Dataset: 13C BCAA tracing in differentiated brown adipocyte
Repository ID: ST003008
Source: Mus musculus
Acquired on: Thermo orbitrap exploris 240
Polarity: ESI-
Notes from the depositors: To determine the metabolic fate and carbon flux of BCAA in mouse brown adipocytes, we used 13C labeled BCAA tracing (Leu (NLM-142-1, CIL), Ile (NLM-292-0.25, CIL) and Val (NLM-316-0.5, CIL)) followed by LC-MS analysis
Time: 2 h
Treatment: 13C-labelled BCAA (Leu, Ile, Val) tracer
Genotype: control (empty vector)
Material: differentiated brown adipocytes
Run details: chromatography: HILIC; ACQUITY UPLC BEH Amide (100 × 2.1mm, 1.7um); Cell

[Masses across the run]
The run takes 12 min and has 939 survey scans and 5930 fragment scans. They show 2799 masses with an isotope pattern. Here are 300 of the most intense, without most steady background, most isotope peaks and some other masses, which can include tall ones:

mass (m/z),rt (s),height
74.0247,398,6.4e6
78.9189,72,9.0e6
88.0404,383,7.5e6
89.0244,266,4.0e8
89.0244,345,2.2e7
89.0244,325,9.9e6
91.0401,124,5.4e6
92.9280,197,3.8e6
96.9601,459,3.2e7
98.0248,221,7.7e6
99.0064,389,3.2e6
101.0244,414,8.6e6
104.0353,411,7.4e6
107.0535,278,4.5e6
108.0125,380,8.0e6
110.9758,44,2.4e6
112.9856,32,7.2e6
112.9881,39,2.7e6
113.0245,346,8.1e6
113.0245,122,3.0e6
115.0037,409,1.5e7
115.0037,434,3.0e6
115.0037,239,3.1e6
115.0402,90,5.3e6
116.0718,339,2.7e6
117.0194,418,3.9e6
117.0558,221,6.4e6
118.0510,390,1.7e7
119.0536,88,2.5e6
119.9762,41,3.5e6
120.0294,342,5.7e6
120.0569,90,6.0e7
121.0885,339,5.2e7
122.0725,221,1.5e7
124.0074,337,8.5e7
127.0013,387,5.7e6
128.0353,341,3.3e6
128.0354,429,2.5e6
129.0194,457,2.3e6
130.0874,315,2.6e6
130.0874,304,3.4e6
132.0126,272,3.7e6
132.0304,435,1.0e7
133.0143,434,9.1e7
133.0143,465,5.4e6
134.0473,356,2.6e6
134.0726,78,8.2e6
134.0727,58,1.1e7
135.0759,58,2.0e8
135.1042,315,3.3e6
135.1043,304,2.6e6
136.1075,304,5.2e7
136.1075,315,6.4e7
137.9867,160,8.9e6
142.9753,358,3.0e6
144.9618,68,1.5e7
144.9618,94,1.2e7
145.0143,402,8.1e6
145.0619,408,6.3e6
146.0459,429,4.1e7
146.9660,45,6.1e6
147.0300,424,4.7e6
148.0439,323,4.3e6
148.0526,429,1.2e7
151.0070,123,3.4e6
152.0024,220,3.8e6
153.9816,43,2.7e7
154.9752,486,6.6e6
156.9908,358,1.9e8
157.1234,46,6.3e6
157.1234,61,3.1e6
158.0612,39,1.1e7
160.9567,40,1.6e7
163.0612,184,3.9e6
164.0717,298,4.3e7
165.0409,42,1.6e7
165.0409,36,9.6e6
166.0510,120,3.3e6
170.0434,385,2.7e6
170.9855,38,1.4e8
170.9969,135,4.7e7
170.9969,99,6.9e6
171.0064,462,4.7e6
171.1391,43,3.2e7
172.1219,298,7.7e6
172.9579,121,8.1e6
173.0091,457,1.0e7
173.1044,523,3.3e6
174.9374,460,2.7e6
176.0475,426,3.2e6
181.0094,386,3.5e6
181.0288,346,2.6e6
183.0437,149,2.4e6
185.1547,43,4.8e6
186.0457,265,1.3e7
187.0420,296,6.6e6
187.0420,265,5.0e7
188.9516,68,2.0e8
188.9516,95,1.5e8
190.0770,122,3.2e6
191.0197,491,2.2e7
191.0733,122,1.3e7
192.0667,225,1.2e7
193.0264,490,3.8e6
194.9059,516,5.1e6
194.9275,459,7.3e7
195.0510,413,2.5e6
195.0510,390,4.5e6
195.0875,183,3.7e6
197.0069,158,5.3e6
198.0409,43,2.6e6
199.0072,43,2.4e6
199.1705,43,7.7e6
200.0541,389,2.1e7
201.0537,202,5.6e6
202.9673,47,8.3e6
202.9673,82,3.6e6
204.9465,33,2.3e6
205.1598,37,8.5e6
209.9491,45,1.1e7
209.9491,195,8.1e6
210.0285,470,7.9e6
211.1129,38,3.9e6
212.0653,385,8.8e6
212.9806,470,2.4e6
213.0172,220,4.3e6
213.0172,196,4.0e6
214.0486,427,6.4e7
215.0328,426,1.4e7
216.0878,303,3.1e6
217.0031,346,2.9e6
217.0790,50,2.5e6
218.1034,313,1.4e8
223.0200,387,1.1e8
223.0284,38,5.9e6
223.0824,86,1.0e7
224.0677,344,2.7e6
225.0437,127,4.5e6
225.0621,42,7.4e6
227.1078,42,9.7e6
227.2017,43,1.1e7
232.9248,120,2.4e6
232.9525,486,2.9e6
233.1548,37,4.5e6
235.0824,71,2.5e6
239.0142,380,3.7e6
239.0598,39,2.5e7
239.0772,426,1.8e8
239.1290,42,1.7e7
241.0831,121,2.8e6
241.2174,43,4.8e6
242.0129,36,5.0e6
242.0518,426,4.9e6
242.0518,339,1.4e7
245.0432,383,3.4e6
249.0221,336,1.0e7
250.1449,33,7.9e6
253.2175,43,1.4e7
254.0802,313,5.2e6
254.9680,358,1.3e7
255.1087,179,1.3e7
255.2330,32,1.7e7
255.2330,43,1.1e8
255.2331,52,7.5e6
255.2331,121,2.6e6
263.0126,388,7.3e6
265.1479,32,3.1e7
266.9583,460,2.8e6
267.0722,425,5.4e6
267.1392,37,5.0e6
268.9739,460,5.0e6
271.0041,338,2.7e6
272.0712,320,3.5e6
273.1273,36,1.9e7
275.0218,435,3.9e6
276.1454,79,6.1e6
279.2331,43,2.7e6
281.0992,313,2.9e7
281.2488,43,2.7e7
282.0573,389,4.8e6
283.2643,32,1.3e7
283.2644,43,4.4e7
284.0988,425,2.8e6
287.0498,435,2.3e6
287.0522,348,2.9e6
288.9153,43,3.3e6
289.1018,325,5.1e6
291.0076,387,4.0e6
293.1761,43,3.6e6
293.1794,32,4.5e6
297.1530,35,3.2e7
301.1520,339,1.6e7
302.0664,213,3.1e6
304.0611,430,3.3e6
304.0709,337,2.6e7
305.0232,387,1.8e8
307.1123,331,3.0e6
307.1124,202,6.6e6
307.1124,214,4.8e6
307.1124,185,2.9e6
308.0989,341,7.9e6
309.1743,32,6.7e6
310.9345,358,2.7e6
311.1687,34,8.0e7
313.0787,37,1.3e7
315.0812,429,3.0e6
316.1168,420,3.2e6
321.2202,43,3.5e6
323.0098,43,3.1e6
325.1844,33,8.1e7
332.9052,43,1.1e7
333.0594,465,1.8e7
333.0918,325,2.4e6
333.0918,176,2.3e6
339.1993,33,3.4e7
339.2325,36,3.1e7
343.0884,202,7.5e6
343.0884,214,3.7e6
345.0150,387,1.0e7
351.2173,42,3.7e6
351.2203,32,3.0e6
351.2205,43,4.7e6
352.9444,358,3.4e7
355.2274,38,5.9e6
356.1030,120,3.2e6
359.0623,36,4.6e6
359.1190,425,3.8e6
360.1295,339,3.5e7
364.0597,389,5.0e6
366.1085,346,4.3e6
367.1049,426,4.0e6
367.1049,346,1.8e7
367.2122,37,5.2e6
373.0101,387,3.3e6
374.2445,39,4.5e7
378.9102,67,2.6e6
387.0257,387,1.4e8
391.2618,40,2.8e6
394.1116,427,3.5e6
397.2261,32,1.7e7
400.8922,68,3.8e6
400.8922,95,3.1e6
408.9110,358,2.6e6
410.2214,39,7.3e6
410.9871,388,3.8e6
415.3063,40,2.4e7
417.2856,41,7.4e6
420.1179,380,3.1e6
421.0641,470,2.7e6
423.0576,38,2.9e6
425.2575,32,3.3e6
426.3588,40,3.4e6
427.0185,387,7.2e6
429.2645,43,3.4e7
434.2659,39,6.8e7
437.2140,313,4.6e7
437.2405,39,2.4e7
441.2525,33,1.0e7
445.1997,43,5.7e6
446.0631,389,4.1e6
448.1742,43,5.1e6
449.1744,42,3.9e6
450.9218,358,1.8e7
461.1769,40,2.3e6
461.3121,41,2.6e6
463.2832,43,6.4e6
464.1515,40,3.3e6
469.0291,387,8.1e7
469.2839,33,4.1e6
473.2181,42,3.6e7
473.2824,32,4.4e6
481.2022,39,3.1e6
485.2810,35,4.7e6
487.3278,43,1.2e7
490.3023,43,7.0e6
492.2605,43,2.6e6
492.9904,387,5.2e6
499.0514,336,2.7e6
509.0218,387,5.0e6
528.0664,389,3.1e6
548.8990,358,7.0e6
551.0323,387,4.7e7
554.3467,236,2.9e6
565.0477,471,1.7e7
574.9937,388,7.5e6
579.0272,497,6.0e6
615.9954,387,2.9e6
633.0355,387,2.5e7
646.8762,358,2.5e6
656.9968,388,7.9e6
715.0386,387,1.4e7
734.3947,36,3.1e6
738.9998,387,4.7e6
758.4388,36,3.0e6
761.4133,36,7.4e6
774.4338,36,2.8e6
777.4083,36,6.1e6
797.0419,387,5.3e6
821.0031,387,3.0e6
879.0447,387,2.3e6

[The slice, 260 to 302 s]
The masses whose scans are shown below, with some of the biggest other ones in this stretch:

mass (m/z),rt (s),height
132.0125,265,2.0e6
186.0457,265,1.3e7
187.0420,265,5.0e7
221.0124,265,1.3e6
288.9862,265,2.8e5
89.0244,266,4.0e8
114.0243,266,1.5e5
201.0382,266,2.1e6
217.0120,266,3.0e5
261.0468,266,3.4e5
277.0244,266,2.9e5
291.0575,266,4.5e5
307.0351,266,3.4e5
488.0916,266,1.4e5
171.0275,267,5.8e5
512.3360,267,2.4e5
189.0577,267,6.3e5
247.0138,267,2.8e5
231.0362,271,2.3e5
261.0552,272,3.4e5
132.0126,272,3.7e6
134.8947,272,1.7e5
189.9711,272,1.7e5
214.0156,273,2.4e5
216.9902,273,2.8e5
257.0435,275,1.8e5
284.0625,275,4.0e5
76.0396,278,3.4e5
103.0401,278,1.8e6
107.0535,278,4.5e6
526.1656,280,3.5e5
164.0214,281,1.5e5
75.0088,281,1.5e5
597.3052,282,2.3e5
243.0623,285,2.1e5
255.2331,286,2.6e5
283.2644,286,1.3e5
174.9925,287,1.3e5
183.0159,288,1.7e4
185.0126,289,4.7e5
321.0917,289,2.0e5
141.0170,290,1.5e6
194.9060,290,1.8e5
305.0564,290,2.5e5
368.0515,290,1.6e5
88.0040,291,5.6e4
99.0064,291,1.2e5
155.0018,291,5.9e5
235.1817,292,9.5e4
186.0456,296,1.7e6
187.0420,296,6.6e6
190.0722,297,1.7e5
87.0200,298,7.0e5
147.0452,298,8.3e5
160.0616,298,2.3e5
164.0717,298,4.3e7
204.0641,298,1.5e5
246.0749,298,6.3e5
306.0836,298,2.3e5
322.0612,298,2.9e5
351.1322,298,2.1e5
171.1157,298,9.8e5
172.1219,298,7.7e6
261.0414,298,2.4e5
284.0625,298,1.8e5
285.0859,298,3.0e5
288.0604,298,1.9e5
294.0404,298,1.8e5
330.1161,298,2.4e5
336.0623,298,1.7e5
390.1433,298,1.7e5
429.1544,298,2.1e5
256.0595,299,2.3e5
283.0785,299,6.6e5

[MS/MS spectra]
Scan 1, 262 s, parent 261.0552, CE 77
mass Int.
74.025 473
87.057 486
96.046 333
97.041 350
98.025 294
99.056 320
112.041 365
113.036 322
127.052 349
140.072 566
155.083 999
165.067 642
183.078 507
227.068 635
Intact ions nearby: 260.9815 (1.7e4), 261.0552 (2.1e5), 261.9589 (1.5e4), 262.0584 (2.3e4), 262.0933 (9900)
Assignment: Ion formula C9H13N2O5S-; adduct and structure open.
Annotated peaks:
  227.068: C9H11N2O5- (H2S lost)
  183.078: C8H11N2O3- (CH2O2S lost)
  165.067: C8H9N2O2- (CH4O3S lost)
  155.083: C7H11N2O2-
  140.072: C7H10NO2-
  127.052: C5H7N2O2-
  113.036: C4H5N2O2-
  112.041: C5H6NO2-
  99.056: C4H7N2O-
  98.025: C4H4NO2-
  97.041: C4H5N2O-
  96.046: C5H6NO-
  87.057: C3H7N2O-
  74.025: C2H4NO2-

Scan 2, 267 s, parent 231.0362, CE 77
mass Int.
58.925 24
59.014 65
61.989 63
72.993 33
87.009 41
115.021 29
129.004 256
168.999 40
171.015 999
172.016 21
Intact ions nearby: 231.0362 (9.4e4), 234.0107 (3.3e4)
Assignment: Mass differences fit C2H4O2 to 171.015. No confident formula. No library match.

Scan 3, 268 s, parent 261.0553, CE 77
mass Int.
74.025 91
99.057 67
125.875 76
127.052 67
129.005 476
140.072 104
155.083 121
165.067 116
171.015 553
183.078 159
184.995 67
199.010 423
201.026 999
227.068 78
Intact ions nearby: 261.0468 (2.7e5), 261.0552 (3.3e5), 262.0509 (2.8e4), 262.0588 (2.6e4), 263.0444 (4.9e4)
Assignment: Ion C9H13N2O5S-, likely [M-H]- of C9H14N2O5S; structure open. Much of the strong signal is not assigned to this ion.

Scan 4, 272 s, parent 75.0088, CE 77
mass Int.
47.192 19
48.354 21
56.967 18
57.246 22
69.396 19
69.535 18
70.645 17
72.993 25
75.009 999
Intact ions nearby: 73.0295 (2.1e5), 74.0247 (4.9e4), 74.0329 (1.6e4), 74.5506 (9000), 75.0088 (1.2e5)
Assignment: Ion formula C2H3O3-; adduct and structure open. This scan alone may not settle the call.

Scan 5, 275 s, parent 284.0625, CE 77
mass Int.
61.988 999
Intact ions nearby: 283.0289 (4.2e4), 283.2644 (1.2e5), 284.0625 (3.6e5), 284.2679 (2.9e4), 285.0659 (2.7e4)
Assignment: Ion formula probably C8H14NO10-.

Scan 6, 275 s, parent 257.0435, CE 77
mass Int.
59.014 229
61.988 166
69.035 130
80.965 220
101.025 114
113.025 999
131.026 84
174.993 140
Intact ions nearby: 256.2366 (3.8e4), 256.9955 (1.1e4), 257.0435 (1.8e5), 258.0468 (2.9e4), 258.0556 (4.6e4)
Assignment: Low-mass fragments fit 113.025 C5H5O3-, 101.025 C4H5O3-, 69.035 C4H5O-, 59.014 C2H3O2-. Often a marker: 113.025 (hexuronic acid or hexose fragment); isomers are possible. Ranked ion formulas (unconfirmed): C7H14O8P-, score 0.42. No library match.

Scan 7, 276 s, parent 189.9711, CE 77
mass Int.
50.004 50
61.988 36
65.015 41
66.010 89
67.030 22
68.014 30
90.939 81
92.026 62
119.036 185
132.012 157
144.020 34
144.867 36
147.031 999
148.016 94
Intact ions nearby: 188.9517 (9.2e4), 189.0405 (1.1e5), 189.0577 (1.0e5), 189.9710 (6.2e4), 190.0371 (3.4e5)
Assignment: No confident formula. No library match. The spectrum may be mixed.

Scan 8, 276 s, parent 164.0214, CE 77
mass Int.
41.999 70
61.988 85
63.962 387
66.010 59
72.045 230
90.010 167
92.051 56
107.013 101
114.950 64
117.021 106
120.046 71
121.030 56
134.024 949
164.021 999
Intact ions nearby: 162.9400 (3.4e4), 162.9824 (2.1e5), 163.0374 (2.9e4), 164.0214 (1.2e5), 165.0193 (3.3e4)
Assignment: Low-mass fragments fit 72.045 C3H6NO-. No confident formula. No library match.

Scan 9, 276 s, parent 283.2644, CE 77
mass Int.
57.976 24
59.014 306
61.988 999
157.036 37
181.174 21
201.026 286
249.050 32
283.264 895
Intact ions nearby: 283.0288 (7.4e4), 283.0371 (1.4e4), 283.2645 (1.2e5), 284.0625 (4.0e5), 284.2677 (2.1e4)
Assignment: Ion formula probably C18H35O2-. Much of the strong signal is not assigned to this ion.

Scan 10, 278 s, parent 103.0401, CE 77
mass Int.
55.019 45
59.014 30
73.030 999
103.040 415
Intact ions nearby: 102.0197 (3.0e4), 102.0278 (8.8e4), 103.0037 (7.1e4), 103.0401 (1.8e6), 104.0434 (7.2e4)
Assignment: Ion formula C4H7O3-; adduct and structure open.
Annotated peaks:
  103.040: C4H7O3- precursor
  73.030: C3H5O2- (CH2O lost)
  55.019: C3H3O- (CH4O2 lost)

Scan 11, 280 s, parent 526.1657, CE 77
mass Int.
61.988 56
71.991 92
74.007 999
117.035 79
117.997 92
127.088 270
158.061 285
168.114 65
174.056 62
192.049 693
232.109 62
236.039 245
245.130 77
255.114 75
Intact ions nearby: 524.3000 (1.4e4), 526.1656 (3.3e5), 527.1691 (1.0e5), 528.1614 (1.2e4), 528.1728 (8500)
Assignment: Ion C26H28N3O7S-, likely [M-H]- of C26H29N3O7S; structure open.
Annotated peaks:
  255.114: C15H15N2O2-
  245.130: C14H17N2O2-
  236.039: C11H10NO3S-
  232.109: C12H14N3O2-
  192.049: C10H10NOS-
  174.056: C10H8NO2-
  168.114: C8H14N3O-
  158.061: C10H8NO-
  127.088: C6H11N2O-
  117.997: C3H4NO2S-
  117.035: C8H5O-
  74.007: C2H4NS-
  71.991: C2H2NS-

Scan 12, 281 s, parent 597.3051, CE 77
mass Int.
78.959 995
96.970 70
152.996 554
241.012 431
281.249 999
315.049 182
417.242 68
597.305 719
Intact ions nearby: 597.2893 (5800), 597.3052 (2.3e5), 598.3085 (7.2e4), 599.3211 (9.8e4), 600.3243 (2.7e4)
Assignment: Lipid: LPI 18:1 (C27H51O12P, [M-H]-).
Annotated peaks:
  597.305: C27H50O12P- precursor
  417.242: C21H38O6P-
  315.049: C9H16O10P-
  281.249: C18H33O2-
  241.012: C6H10O8P-
  152.996: C3H6O5P-
  96.970: H2O4P-
  78.959: O3P-

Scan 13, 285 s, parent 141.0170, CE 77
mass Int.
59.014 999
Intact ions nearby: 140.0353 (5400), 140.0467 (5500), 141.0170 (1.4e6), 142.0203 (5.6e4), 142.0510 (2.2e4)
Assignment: Ion C4H6NaO4-, likely [M+Na-2H]- of C4H8O4; structure open. This ion alone may not settle the call.
Annotated peaks:
  59.014: C2H3O2- (C2H3NaO2 lost)

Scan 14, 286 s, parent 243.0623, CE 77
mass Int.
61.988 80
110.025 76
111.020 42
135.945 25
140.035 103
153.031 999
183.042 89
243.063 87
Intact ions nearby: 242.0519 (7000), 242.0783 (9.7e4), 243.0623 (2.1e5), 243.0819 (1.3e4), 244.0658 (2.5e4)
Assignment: Level 2: Pseudouridine | C9H12N2O6 | [M-H]- | OCC1OC(c2cnc(O)nc2O)C(O)C1O.
Annotated peaks:
  243.063: C9H11N2O6- precursor
  183.042: C7H7N2O4- (C2H4O2 lost)
  153.031: C6H5N2O3- (C3H6O3 lost)
  140.035: C6H6NO3-
  111.020: C4H3N2O2- (piece *c1cnc(O)nc1O)
  110.025: C5H4NO2-

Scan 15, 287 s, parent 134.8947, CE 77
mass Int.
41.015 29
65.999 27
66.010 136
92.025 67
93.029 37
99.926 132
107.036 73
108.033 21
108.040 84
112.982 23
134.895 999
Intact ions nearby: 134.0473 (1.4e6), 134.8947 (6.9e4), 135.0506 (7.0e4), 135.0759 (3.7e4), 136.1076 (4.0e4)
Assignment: No confident formula. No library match. The spectrum may be mixed.

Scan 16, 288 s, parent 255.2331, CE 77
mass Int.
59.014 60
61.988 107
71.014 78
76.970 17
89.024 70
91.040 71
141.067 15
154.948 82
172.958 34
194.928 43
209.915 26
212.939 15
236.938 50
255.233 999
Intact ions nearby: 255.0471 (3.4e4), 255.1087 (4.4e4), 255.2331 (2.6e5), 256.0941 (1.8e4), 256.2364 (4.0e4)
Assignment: Ion formula probably C16H31O2-.

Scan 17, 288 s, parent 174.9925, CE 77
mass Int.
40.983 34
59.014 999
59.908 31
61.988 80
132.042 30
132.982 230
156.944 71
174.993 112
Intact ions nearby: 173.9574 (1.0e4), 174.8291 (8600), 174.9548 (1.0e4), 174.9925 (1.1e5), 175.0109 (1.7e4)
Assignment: Mass differences fit C2H2O to 132.982. Low-mass fragments fit 59.014 C2H3O2-. No confident formula. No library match.

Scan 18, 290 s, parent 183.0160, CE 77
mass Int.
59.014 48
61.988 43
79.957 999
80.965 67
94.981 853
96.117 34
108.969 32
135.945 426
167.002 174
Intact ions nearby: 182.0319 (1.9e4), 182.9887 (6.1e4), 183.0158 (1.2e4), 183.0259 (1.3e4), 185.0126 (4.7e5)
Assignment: Likely inorganic or metal-containing ion. The spectrum may be mixed.

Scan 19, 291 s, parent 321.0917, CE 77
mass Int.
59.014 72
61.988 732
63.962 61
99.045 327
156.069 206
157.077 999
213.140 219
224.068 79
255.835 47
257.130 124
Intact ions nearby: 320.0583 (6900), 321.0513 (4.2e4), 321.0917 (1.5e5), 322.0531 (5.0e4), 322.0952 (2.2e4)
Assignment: Ion formula probably C15H17N2O4S-.
Annotated peaks:
  257.130: C15H17N2O2- (O2S lost)
  213.140: C14H17N2-
  157.077: C10H9N2-
  156.069: C10H8N2-•
  99.045: C5H7O2-
  59.014: C2H3O2-

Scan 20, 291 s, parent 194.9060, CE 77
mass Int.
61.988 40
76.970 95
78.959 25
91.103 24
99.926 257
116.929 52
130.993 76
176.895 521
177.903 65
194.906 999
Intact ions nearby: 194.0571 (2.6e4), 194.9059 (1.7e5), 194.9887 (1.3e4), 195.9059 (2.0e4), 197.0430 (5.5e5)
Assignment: Likely inorganic or metal-containing ion.

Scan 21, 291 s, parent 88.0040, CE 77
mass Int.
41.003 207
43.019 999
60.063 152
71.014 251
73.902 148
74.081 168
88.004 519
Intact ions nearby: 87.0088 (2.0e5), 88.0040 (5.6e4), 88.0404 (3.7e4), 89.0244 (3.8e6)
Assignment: Ion formula C2H2NO3-; adduct and structure open. This scan alone may not settle the call.

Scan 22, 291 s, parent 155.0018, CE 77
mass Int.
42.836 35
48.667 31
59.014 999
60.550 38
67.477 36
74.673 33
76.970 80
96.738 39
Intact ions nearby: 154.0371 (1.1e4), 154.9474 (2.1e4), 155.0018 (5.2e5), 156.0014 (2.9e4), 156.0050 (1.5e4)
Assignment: Ion formula probably C3H7O5S-. This scan alone may not settle the call.
Annotated peaks:
  76.970: CHO2S- (C2H6O3 lost)
  59.014: C2H3O2- (CH4O3S lost)

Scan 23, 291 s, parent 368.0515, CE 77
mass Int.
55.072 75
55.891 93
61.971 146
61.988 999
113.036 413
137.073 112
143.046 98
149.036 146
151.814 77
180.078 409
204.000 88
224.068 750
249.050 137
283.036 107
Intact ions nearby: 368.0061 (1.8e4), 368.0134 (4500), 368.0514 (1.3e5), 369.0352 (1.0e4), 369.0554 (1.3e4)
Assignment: Ranked ion formulas (unconfirmed): C15H12F2N3O4S-, score 0.79. Assuming C15H12F2N3O4S-: fragment formulas: 249.050 C12H10FN2OS-, 224.068 C9H10N3O4-, 180.078 C8H10N3O2-, 149.036 C7H5N2O2-, 113.036 C4H5N2O2-. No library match.

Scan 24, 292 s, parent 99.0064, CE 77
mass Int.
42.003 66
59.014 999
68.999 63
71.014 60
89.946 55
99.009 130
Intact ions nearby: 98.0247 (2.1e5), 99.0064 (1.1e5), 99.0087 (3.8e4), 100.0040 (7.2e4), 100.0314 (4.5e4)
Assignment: Low-mass fragments fit 59.014 C2H3O2-. No confident formula. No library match.

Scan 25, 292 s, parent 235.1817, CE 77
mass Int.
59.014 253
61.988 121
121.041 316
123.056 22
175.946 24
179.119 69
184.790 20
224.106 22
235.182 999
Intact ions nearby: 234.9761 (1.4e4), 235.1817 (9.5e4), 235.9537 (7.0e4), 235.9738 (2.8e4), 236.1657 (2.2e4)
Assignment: Mass differences fit C4H8 to 179.119. Low-mass fragments fit 123.056 C6H7N2O-. No confident formula. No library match.

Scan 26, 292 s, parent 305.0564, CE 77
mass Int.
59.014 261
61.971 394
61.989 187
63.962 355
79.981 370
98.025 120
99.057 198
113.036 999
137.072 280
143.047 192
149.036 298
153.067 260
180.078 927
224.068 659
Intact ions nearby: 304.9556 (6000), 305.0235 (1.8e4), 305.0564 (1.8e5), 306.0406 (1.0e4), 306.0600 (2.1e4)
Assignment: Ion formula probably C9H13N4O6S-.
Annotated peaks:
  224.068: C9H10N3O4- (H3NO2S lost)
  180.078: C8H10N3O2-
  153.067: C7H9N2O2-
  149.036: C7H5N2O2-
  143.047: C5H7N2O3-
  137.072: C7H9N2O-
  113.036: C4H5N2O2-
  99.057: C4H7N2O-
  98.025: C4H4NO2-
  59.014: C2H3O2-

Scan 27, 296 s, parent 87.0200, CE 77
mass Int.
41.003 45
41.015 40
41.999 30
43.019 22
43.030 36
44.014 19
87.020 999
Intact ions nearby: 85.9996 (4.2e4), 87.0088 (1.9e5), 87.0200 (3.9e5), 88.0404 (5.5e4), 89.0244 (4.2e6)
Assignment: Ion formula C2H3N2O2-; adduct and structure open.
Annotated peaks:
  87.020: C2H3N2O2- precursor
  44.014: CH2NO- (HNCO lost)
  41.999: CNO- (CH3NO lost)

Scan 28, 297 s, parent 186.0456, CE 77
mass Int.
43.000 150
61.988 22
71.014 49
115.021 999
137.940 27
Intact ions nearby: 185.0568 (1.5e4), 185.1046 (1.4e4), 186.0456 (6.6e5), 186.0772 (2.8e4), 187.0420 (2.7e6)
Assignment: No confident formula. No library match.

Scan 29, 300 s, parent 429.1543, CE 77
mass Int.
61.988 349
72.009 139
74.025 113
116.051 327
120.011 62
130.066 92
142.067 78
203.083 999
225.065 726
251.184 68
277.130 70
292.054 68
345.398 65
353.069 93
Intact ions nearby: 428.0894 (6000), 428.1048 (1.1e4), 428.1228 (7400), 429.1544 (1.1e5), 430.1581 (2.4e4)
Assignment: Level 3: C11H12N2O2 | [2M+Na-2H]- | Tryptophan or isomer | NC(Cc1c[nH]c2ccccc12)C(=O)O.
Annotated peaks:
  225.065: C11H10N2NaO2-
  203.083: C11H11N2O2-
  142.067: C10H8N-
  130.066: C9H8N-
  116.051: C8H6N-
  74.025: C2H4NO2-
  72.009: C2H2NO2-

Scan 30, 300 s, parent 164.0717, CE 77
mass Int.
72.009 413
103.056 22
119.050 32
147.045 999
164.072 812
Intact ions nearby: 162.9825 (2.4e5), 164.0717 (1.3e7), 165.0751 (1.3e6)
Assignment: Ion formula C9H10NO2-; adduct and structure open.
Annotated peaks:
  164.072: C9H10NO2- precursor
  147.045: C9H7O2- (NH3 lost)
  72.009: C2H2NO2- (C7H8 lost)

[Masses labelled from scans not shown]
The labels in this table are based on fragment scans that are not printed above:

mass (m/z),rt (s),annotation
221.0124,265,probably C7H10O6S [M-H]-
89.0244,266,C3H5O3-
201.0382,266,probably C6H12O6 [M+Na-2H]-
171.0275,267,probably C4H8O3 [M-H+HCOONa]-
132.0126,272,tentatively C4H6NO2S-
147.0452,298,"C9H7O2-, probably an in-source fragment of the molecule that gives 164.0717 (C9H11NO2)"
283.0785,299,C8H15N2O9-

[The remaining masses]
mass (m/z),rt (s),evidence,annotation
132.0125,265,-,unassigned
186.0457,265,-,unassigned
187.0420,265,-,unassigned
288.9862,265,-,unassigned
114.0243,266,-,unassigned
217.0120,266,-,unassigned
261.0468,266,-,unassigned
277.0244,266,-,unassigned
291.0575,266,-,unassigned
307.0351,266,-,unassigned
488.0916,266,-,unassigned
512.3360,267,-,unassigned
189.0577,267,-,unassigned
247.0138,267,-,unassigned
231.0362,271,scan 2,unassigned
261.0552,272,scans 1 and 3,probably C9H14N2O5S [M-H]- (the spectrum may be mixed)
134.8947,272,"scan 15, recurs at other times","unassigned (perhaps background, or a peak's tail)"
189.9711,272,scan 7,unassigned
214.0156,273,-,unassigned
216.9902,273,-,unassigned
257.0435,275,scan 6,unassigned
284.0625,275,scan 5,tentatively C8H14NO10-
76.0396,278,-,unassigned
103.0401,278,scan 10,C4H7O3-
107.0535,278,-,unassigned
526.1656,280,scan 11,probably C26H29N3O7S [M-H]-
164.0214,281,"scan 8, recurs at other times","unassigned (perhaps background, or a peak's tail)"
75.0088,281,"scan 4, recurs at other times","probably C2H3O3- (perhaps background, or a peak's tail)"
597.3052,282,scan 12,"LPI 18:1, C27H51O12P [M-H]-"
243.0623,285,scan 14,"putatively Pseudouridine, C9H12N2O6 [M-H]-"
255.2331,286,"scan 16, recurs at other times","tentatively C16H31O2- (perhaps background, or a peak's tail)"
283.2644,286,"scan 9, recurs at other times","tentatively C18H35O2- (the spectrum may be mixed) (perhaps background, or a peak's tail)"
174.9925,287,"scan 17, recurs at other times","unassigned (perhaps background, or a peak's tail)"
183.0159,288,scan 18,probably an inorganic or metal-containing ion
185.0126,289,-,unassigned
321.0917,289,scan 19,tentatively C15H17N2O4S-
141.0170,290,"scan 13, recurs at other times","probably C4H8O4 [M+Na-2H]- (perhaps background, or a peak's tail)"
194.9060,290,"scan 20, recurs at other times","probably an inorganic or metal-containing ion (perhaps background, or a peak's tail)"
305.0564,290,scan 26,tentatively C9H13N4O6S-
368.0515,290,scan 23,unassigned
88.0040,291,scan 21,probably C2H2NO3-
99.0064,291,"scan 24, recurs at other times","unassigned (perhaps background, or a peak's tail)"
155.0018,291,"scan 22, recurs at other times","tentatively C3H7O5S- (perhaps background, or a peak's tail)"
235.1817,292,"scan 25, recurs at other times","unassigned (perhaps background, or a peak's tail)"
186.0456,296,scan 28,unassigned
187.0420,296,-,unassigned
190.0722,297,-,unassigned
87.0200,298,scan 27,C2H3N2O2-
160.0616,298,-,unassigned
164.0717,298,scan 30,"C9H10NO2-, which with 246.0749, 351.1322 and 147.0452 fits [M-H]- of C9H11NO2"
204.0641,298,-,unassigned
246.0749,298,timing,probably [M-H+CH3COONa]- of the molecule that gives 164.0717 (C9H11NO2)
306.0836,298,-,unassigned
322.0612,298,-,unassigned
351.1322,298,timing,probably [2M+Na-2H]- of the molecule that gives 164.0717 (C9H11NO2)
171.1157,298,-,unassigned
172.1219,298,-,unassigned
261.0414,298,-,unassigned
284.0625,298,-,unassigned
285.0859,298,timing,probably [M-H+CH3COONa]- of the molecule that gives 429.1544 (tentatively Tryptophan or an isomer)
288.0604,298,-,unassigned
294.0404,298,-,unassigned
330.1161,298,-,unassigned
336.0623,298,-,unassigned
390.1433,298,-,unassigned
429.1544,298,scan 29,"tentatively Tryptophan or an isomer, C11H12N2O2 [2M+Na-2H]-"
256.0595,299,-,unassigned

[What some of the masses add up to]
- At 298 s, 4 masses probably come from one molecule, C9H11NO2: 164.0717 [M-H]-, 246.0749 [M-H+CH3COONa]-, 351.1322 [2M+Na-2H]- and 147.0452 fragment.
- At 298 s, 2 masses probably come from one molecule, tentatively Tryptophan or an isomer (C11H12N2O2): 429.1544 [2M+Na-2H]- and 285.0859 [M-H+CH3COONa]-.